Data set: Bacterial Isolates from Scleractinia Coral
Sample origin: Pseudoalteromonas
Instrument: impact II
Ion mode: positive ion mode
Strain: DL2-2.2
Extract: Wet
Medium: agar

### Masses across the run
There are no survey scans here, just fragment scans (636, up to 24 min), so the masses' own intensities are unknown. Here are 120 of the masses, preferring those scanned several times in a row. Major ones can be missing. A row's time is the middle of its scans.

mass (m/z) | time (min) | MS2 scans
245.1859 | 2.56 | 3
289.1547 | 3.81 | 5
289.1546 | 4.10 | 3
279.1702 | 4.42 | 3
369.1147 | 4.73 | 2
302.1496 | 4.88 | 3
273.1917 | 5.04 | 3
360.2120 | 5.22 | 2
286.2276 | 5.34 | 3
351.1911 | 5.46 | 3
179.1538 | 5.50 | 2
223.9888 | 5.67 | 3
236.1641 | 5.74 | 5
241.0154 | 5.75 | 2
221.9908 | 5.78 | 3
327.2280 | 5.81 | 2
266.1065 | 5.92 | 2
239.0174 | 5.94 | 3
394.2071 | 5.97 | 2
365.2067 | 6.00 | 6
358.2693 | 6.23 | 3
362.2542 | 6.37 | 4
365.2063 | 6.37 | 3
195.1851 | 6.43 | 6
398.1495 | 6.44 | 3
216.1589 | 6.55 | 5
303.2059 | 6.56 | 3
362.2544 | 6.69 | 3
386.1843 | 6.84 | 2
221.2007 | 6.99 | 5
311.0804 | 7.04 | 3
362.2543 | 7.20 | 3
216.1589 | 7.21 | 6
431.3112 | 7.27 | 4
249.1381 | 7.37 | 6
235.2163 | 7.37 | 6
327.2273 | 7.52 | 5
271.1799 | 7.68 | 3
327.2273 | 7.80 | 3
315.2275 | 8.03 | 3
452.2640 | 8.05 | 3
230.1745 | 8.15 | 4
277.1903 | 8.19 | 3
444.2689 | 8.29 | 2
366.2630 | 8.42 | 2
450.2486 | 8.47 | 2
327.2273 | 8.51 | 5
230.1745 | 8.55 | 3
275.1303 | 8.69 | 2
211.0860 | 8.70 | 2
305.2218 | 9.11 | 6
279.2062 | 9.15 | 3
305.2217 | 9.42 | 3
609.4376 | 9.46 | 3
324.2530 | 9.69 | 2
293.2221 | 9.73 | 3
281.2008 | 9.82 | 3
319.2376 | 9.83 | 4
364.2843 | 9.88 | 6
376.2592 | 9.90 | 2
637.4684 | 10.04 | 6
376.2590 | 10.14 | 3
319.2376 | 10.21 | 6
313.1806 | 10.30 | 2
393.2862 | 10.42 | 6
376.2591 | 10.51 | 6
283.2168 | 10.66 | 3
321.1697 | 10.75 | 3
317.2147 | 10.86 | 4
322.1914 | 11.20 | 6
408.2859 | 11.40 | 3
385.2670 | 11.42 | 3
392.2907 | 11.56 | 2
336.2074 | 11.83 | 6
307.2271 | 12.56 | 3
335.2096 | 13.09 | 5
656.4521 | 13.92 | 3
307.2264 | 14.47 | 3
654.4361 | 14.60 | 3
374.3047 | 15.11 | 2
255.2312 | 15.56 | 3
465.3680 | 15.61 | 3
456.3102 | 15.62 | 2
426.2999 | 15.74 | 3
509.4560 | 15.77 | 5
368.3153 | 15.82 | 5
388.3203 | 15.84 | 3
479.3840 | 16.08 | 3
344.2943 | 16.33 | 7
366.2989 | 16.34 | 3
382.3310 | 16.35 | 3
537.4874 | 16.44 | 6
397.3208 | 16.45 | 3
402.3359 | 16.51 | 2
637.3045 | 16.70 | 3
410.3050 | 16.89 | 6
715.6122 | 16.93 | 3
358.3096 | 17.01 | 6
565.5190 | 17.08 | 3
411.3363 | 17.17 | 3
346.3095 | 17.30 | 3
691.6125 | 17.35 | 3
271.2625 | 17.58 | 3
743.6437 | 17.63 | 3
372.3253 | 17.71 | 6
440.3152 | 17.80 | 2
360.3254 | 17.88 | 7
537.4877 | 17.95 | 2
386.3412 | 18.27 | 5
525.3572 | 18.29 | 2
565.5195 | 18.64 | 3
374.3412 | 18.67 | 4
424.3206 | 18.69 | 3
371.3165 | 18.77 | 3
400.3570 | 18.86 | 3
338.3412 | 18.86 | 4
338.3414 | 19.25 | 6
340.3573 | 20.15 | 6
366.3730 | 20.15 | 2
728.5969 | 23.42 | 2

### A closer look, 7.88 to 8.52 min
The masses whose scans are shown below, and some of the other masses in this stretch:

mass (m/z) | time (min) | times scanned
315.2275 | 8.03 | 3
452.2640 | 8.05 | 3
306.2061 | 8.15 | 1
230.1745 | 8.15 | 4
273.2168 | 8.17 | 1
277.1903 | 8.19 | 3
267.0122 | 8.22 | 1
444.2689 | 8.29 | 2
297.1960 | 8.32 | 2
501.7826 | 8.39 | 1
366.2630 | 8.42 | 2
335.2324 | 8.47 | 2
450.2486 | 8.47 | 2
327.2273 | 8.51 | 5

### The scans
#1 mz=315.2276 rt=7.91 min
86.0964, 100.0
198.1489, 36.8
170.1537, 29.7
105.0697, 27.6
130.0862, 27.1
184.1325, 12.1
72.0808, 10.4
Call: Ion C16H31N2O4+, likely [M+H]+ of C16H30N2O4; structure open. Confidence 0.98.
Peak formulas, by exact mass: m/z 72.0808 C4H10N+ | m/z 86.0964 C5H12N+ | m/z 105.0697 C8H9+ | m/z 130.0862 C6H12NO2+ | m/z 170.1537 C10H20NO+ | m/z 184.1325 C10H18NO2+ | m/z 198.1489 C11H20NO2+

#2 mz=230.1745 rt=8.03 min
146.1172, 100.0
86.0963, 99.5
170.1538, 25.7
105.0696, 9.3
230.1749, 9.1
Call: Ion C12H24NO3+, likely [M+H]+ of C12H23NO3; structure open. Confidence 0.99. Likely class: Carboxylic acids and derivatives.
Candidates for C12H23NO3 [M+H]+, with the chance of each: methyl 4-methyl-2-(pentanoylamino)pentanoate, CCCCC(=O)NC(CC(C)C)C(=O)OC 0.10 | not listed 0.90
Peak formulas, by exact mass: m/z 86.0963 C5H12N+ | m/z 105.0696 C8H9+ | m/z 146.1172 C7H16NO2+ loss of C5H8O | m/z 170.1538 C10H20NO+ loss of C2H4O2 | m/z 230.1749 C12H24NO3+ (precursor)

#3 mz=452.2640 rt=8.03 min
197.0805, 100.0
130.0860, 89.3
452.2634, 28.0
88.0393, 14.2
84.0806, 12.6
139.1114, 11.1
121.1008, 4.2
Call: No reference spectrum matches. Tentative formulas, best first: C24H38NO7+, score 0.84. Assuming C24H38NO7+: peaks explained: 197.0805 C10H13O4+, 139.1114 C9H15O+, 121.1008 C9H13+.

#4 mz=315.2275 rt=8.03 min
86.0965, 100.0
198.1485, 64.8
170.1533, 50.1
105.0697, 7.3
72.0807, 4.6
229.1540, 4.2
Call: Ion C16H31N2O4+, likely [M+H]+ of C16H30N2O4; structure open. Confidence 0.99.
Peak formulas, by exact mass: m/z 72.0807 C4H10N+ | m/z 86.0965 C5H12N+ | m/z 105.0697 C8H9+ | m/z 170.1533 C10H20NO+ | m/z 198.1485 C11H20NO2+ | m/z 229.1540 C11H21N2O3+ loss of C5H10O

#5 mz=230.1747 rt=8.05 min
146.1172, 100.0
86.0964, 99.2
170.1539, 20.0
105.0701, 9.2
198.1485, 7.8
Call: Ion C12H24NO3+, likely [M+H]+ of C12H23NO3; structure open. Confidence 0.99. Likely class: Carboxylic acids and derivatives.
Candidates for C12H23NO3 [M+H]+, with the chance of each: methyl 4-methyl-2-(pentanoylamino)pentanoate, CCCCC(=O)NC(CC(C)C)C(=O)OC 0.10 | not listed 0.90
Peak formulas, by exact mass: m/z 86.0964 C5H12N+ | m/z 105.0701 C8H9+ | m/z 146.1172 C7H16NO2+ loss of C5H8O | m/z 170.1539 C10H20NO+ loss of C2H4O2 | m/z 198.1485 C11H20NO2+ loss of CH4O

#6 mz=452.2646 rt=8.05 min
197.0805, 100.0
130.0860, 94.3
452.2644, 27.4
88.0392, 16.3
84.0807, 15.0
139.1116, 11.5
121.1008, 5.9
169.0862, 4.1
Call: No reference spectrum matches. Tentative formulas, best first: C24H38NO7+, score 0.54. Assuming C24H38NO7+: assigned ions: 197.0805 C10H13O4+, 169.0862 C9H13O3+, 139.1116 C9H15O+, 121.1008 C9H13+.

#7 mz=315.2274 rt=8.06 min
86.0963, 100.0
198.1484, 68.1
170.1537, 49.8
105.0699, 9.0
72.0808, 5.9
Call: Ion C16H31N2O4+, likely [M+H]+ of C16H30N2O4; structure open. Confidence 1.00.
Peak formulas, by exact mass: m/z 72.0808 C4H10N+ | m/z 86.0963 C5H12N+ | m/z 105.0699 C8H9+ | m/z 170.1537 C10H20NO+ | m/z 198.1484 C11H20NO2+

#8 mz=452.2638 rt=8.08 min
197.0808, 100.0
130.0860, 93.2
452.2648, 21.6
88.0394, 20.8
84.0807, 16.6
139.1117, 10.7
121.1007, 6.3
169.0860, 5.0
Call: Level 4: C24H38NO7+.
Peak formulas, by exact mass: m/z 121.1007 C9H13+ | m/z 139.1117 C9H15O+ | m/z 169.0860 C9H13O3+ | m/z 197.0808 C10H13O4+ | m/z 452.2648 C24H38NO7+ (precursor)

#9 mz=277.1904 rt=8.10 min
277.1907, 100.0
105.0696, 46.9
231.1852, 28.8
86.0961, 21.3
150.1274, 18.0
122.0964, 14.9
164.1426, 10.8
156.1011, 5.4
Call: Ion C16H25N2O2+, likely [M+H]+ of C16H24N2O2; structure open. Confidence 0.81.
Candidates for C16H24N2O2 [M+H]+, with the chance of each: O=C(O)C1CCCC2C3CC(CN12)C1=CCCCN1C3 (in silico) 0.08 | Cn1ccc2c1CC1(C(=O)O)CCCN1C2C(C)(C)C 0.06 | not listed 0.86
Peak formulas, by exact mass: m/z 86.0961 C5H12N+ | m/z 105.0696 C8H9+ | m/z 122.0964 C8H12N+ | m/z 150.1274 C10H16N+ | m/z 156.1011 C8H14NO2+ | m/z 164.1426 C11H18N+ | m/z 231.1852 C15H23N2+ loss of CH2O2 | m/z 277.1907 C16H25N2O2+ (precursor)

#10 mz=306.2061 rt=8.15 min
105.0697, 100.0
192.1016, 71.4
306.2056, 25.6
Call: Ion C18H28NO3+, likely [M+H]+ of C18H27NO3; structure open. Confidence 0.87. Likely class: Carboxylic acids and derivatives.
Peak formulas, by exact mass: m/z 105.0697 C8H9+ | m/z 192.1016 C11H14NO2+ | m/z 306.2056 C18H28NO3+ (precursor)

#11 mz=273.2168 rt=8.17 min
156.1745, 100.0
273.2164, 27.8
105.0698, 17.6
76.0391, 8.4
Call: Ion C14H29N2O3+, likely [M+H]+ of C14H28N2O3; structure open. Confidence 0.97. Likely class: Carboxylic acids and derivatives.
Candidates for C14H28N2O3 [M+H]+, with the chance of each: CCCCCCCCCC(N)CC(=O)NCC(=O)O (in silico) 0.21 | not listed 0.79
Peak formulas, by exact mass: m/z 76.0391 C2H6NO2+ | m/z 105.0698 C8H9+ | m/z 156.1745 C10H22N+ | m/z 273.2164 C14H29N2O3+ (precursor)

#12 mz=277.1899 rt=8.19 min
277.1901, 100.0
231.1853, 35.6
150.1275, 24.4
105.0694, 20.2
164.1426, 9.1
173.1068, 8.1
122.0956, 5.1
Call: Ion C16H25N2O2+, likely [M+H]+ of C16H24N2O2; structure open. Confidence 0.83.
Candidates for C16H24N2O2 [M+H]+, with the chance of each: O=C(O)C1CCCC2C3CC(CN12)C1=CCCCN1C3 (in silico) 0.08 | Cn1ccc2c1CC1(C(=O)O)CCCN1C2C(C)(C)C 0.06 | not listed 0.86
Peak formulas, by exact mass: m/z 105.0694 C8H9+ | m/z 122.0956 C8H12N+ | m/z 150.1275 C10H16N+ | m/z 164.1426 C11H18N+ | m/z 173.1068 C11H13N2+ | m/z 231.1853 C15H23N2+ loss of CH2O2 | m/z 277.1901 C16H25N2O2+ (precursor)

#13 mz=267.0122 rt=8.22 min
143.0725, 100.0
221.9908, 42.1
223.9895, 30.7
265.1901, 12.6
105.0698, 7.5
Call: Ion C11H12BrN2O+, likely [M+H]+ of C11H11BrN2O; structure open. Confidence 0.97. Likely class: Indoles and derivatives.
Peak formulas, by exact mass: m/z 105.0698 C8H9+ | m/z 143.0725 C10H9N+• | m/z 221.9908 C10H9BrN+ loss of CH3NO

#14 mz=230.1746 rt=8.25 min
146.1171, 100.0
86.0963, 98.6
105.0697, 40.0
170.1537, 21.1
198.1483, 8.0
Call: Ion C12H24NO3+, likely [M+H]+ of C12H23NO3; structure open. Confidence 0.97. Likely class: Carboxylic acids and derivatives.
Candidates for C12H23NO3 [M+H]+, with the chance of each: methyl 4-methyl-2-(pentanoylamino)pentanoate, CCCCC(=O)NC(CC(C)C)C(=O)OC 0.10 | not listed 0.90
Peak formulas, by exact mass: m/z 86.0963 C5H12N+ | m/z 105.0697 C8H9+ | m/z 146.1171 C7H16NO2+ loss of C5H8O | m/z 170.1537 C10H20NO+ loss of C2H4O2 | m/z 198.1483 C11H20NO2+ loss of CH4O

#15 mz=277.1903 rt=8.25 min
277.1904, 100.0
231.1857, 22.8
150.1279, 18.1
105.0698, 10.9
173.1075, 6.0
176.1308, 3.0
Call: Ion formula C16H25N2O2+; adduct and structure open. Confidence 0.98.
Peak formulas, by exact mass: m/z 105.0698 C8H9+ | m/z 150.1279 C10H16N+ | m/z 173.1075 C11H13N2+ | m/z 176.1308 C11H16N2+• | m/z 231.1857 C15H23N2+ loss of CH2O2 | m/z 277.1904 C16H25N2O2+ (precursor)

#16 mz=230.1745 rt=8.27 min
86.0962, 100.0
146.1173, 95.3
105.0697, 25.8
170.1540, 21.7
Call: Ion C12H24NO3+, likely [M+H]+ of C12H23NO3; structure open. Confidence 0.97. Likely class: Carboxylic acids and derivatives.
Peak formulas, by exact mass: m/z 86.0962 C5H12N+ | m/z 105.0697 C8H9+ | m/z 146.1173 C7H16NO2+ loss of C5H8O | m/z 170.1540 C10H20NO+ loss of C2H4O2

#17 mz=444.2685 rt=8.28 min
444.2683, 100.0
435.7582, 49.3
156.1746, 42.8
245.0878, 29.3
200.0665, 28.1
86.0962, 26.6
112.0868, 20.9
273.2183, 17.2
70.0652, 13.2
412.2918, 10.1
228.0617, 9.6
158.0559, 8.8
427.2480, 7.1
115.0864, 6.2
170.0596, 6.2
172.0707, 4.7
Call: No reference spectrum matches. No confident formula. By mass alone: 172.0707 C6H10N3O3+, 156.1746 C10H22N+, 115.0864 C5H11N2O+, 112.0868 C5H10N3+, 86.0962 C5H12N+, 70.0652 C4H8N+. Commonly read as 86.0962 (leucine or isoleucine immonium), 70.0652 (proline immonium), though other structures fit.

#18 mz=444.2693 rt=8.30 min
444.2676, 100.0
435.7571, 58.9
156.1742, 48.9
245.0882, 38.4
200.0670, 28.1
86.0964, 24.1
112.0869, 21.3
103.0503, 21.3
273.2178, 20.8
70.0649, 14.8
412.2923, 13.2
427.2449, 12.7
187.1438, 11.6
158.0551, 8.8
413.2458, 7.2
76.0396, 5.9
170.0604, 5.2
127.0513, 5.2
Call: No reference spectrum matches. No confident formula. By mass alone: 156.1742 C10H22N+, 112.0869 C5H10N3+, 103.0503 C3H7N2O2+, 86.0964 C5H12N+, 76.0396 C2H6NO2+, 70.0649 C4H8N+. Commonly read as 86.0964 (leucine or isoleucine immonium), 70.0649 (proline immonium), though other structures fit.

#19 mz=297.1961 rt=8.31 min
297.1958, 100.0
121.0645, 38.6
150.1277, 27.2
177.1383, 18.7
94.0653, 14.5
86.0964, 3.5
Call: Ion formula C19H25N2O+; adduct and structure open. Confidence 0.98.
Peak formulas, by exact mass: m/z 86.0964 C5H12N+ | m/z 94.0653 C6H8N+ | m/z 121.0645 C8H9O+ | m/z 150.1277 C10H16N+ | m/z 177.1383 C11H17N2+ | m/z 297.1958 C19H25N2O+ (precursor)

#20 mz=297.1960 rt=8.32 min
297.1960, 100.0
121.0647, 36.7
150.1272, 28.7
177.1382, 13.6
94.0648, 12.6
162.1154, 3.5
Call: Ion formula C19H25N2O+; adduct and structure open. Confidence 0.98.
Peak formulas, by exact mass: m/z 94.0648 C6H8N+ | m/z 121.0647 C8H9O+ | m/z 150.1272 C10H16N+ | m/z 177.1382 C11H17N2+ | m/z 297.1960 C19H25N2O+ (precursor)

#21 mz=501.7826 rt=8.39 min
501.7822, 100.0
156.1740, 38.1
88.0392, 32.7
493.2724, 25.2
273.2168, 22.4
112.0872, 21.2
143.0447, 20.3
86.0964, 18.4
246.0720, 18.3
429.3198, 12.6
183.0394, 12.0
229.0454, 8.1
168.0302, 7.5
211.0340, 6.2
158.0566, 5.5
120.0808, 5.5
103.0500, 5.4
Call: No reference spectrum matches. No confident formula. By mass alone: 156.1740 C10H22N+, 143.0447 C5H7N2O3+, 120.0808 C8H10N+, 103.0500 C3H7N2O2+, 88.0392 C3H6NO2+, 86.0964 C5H12N+. Commonly read as 86.0964 (leucine or isoleucine immonium), though other structures fit.

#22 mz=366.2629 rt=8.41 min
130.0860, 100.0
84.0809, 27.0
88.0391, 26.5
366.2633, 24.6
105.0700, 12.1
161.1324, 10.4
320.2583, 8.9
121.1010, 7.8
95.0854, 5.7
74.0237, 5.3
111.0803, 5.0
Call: Ion C21H36NO4+, likely [M+H]+ of C21H35NO4; structure open. Confidence 0.85.
Peak formulas, by exact mass: m/z 74.0237 C2H4NO2+ | m/z 84.0809 C5H10N+ | m/z 88.0391 C3H6NO2+ | m/z 95.0854 C7H11+ | m/z 105.0700 C8H9+ | m/z 111.0803 C7H11O+ | m/z 121.1010 C9H13+ | m/z 130.0860 C6H12NO2+ | m/z 161.1324 C12H17+ | m/z 320.2583 C20H34NO2+ loss of CH2O2 | m/z 366.2633 C21H36NO4+ (precursor)

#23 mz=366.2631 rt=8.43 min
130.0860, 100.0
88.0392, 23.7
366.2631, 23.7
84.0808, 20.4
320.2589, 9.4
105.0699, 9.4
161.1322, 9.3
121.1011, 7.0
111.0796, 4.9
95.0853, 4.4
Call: Ion C21H36NO4+, likely [M+H]+ of C21H35NO4; structure open. Confidence 0.85.
Peak formulas, by exact mass: m/z 84.0808 C5H10N+ | m/z 88.0392 C3H6NO2+ | m/z 95.0853 C7H11+ | m/z 105.0699 C8H9+ | m/z 111.0796 C7H11O+ | m/z 121.1011 C9H13+ | m/z 130.0860 C6H12NO2+ | m/z 161.1322 C12H17+ | m/z 320.2589 C20H34NO2+ loss of CH2O2 | m/z 366.2631 C21H36NO4+ (precursor)

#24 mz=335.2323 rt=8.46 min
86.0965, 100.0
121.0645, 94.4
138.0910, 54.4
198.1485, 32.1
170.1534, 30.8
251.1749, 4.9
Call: Ion C19H31N2O3+, likely [M+H]+ of C19H30N2O3; structure open. Confidence 0.96.
Peak formulas, by exact mass: m/z 86.0965 C5H12N+ | m/z 121.0645 C8H9O+ | m/z 138.0910 C8H12NO+ | m/z 170.1534 C10H20NO+ | m/z 198.1485 C11H20NO2+ | m/z 251.1749 C14H23N2O2+ loss of C5H8O

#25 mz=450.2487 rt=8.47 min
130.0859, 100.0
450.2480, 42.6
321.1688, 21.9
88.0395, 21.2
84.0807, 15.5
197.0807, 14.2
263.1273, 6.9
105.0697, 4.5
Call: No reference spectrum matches. Tentative formulas, best first: C24H36NO7+, score 0.59. Assuming C24H36NO7+: assigned product ions: 321.1688 C18H25O5+, 263.1273 C15H19O4+, 197.0807 C10H13O4+, 105.0697 C8H9+.

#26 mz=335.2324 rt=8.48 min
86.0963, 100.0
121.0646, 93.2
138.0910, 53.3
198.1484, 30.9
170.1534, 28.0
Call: Ion C19H31N2O3+, likely [M+H]+ of C19H30N2O3; structure open. Confidence 0.96.
Peak formulas, by exact mass: m/z 86.0963 C5H12N+ | m/z 121.0646 C8H9O+ | m/z 138.0910 C8H12NO+ | m/z 170.1534 C10H20NO+ | m/z 198.1484 C11H20NO2+

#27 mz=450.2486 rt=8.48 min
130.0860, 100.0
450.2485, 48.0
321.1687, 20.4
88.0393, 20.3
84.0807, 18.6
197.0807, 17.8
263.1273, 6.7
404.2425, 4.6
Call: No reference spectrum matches. Tentative formulas, best first: C24H36NO7+, score 0.90. Assuming C24H36NO7+: assigned product ions: 404.2425 C23H34NO5+, 321.1687 C18H25O5+, 263.1273 C15H19O4+, 197.0807 C10H13O4+, 130.0860 C6H12NO2+, 88.0393 C3H6NO2+, 84.0807 C5H10N+.

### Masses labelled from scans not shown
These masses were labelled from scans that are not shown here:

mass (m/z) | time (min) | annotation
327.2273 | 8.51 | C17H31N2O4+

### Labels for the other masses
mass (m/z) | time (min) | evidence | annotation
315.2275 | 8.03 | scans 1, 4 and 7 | probably C16H30N2O4 [M+H]+
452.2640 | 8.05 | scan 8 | C24H38NO7+
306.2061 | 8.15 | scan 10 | probably C18H27NO3 [M+H]+
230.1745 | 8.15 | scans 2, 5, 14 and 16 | probably C12H23NO3 [M+H]+
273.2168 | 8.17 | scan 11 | probably C14H28N2O3 [M+H]+
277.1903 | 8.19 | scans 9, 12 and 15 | probably C16H24N2O2 [M+H]+
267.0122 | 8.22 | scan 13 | probably C11H11BrN2O [M+H]+
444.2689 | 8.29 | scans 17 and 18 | no label
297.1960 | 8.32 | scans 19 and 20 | C19H25N2O+
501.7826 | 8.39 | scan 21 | no label
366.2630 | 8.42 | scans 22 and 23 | probably C21H35NO4 [M+H]+
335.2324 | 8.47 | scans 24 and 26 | probably C19H30N2O3 [M+H]+
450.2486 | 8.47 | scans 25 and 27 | no label